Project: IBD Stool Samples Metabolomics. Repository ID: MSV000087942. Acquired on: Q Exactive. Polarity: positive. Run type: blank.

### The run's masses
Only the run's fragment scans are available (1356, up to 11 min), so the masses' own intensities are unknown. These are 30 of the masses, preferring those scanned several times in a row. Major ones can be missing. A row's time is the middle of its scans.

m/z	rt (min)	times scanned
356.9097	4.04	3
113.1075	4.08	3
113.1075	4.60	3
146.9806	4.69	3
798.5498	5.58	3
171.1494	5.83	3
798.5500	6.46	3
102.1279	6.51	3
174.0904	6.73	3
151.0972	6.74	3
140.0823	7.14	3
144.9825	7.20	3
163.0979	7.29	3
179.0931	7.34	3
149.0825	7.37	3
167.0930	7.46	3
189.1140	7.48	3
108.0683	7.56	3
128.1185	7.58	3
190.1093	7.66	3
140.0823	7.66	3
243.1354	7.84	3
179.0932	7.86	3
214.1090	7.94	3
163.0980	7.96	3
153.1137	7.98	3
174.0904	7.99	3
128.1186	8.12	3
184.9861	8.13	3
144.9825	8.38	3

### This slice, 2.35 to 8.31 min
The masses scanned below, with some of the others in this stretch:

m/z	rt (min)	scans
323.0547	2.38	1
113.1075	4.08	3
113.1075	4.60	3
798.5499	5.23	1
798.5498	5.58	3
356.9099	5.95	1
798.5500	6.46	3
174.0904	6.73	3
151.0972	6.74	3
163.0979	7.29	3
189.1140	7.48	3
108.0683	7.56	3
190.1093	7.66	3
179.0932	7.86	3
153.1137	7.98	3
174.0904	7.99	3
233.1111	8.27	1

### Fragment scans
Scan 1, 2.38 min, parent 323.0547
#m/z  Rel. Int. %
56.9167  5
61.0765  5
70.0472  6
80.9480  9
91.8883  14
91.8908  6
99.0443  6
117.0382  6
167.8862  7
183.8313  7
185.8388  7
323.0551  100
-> Reads as inorganic or metal-containing ion. Confidence 0.65.

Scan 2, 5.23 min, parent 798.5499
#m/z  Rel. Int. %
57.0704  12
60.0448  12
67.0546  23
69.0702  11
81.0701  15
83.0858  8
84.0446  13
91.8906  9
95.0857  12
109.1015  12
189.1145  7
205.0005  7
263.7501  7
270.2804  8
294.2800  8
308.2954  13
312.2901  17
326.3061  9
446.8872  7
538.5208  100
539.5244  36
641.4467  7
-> Ion C40H81NO12P+, likely [M+H]+ of C40H80NO12P; structure open. Confidence 0.88. Class: Sphingolipids.
Assigned peaks:
57.0704 C4H9+
60.0448 C2H6NO+
67.0546 C5H7+
69.0702 C5H9+
81.0701 C6H9+
83.0858 C6H11+
84.0446 C4H6NO+
95.0857 C7H11+
109.1015 C8H13+
270.2804 C17H36NO+
294.2800 C19H36NO+
308.2954 C20H38NO+
312.2901 C19H38NO2+
326.3061 C20H40NO2+
538.5208 C34H68NO3+

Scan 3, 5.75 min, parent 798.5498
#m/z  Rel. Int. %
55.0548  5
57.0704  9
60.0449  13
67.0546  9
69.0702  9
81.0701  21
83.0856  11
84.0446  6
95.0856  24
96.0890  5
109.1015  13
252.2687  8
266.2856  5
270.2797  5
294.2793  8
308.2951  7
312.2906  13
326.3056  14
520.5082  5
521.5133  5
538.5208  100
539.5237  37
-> A weak lead: PI-Cer 34:0;O3, C40H80NO12P, [M+H]+. Confidence 0.51.
Assigned peaks:
55.0548 C4H7+
57.0704 C4H9+
60.0449 C2H6NO+
67.0546 C5H7+
69.0702 C5H9+
81.0701 C6H9+
83.0856 C6H11+
84.0446 C4H6NO+
95.0856 C7H11+
109.1015 C8H13+
252.2687 C17H34N+
266.2856 C18H36N+
270.2797 C17H36NO+
294.2793 C19H36NO+
308.2951 C20H38NO+
312.2906 C19H38NO2+
326.3056 C20H40NO2+
520.5082 C34H66NO2+
538.5208 C34H68NO3+

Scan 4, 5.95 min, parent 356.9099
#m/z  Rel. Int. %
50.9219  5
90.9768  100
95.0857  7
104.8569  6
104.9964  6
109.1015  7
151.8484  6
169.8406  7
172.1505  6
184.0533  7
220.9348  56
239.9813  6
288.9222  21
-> Fragments with one fitting formula: 109.1015 C8H13+, 95.0857 C7H11+. No confident formula. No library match.

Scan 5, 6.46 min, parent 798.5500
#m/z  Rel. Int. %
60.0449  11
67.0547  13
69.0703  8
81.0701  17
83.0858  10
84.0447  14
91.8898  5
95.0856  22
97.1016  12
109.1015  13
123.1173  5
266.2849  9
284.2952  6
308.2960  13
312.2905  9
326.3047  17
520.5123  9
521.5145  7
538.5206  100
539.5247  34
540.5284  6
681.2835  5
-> A weak lead: PI-Cer 34:0;O3, C40H80NO12P, [M+H]+. Confidence 0.51.
Assigned peaks:
60.0449 C2H6NO+
67.0547 C5H7+
69.0703 C5H9+
81.0701 C6H9+
83.0858 C6H11+
84.0447 C4H6NO+
95.0856 C7H11+
97.1016 C7H13+
109.1015 C8H13+
123.1173 C9H15+
266.2849 C18H36N+
284.2952 C18H38NO+
308.2960 C20H38NO+
312.2905 C19H38NO2+
538.5206 C34H68NO3+

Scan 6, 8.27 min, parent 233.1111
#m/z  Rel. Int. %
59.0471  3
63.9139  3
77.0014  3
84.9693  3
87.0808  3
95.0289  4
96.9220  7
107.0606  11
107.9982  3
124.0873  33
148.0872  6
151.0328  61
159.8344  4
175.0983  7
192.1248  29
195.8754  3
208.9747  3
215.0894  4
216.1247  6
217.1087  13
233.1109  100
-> Fragments with one fitting formula: 124.0873 C6H10N3+, 107.0606 C6H7N2+. No confident formula. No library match.

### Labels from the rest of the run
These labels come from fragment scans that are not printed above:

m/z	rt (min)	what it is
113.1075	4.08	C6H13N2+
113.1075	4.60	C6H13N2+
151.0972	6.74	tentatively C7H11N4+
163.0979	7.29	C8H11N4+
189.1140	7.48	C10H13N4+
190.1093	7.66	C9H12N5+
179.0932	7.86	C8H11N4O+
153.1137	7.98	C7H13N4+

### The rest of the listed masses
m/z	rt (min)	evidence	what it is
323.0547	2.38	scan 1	probably an inorganic or metal-containing ion
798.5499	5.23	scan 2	probably C40H80NO12P [M+H]+
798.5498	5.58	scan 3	tentatively PI-Cer 34:0;O3, C40H80NO12P [M+H]+
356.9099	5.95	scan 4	unknown
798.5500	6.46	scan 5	tentatively PI-Cer 34:0;O3, C40H80NO12P [M+H]+
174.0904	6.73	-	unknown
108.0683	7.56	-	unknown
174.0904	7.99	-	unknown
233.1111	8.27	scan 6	unknown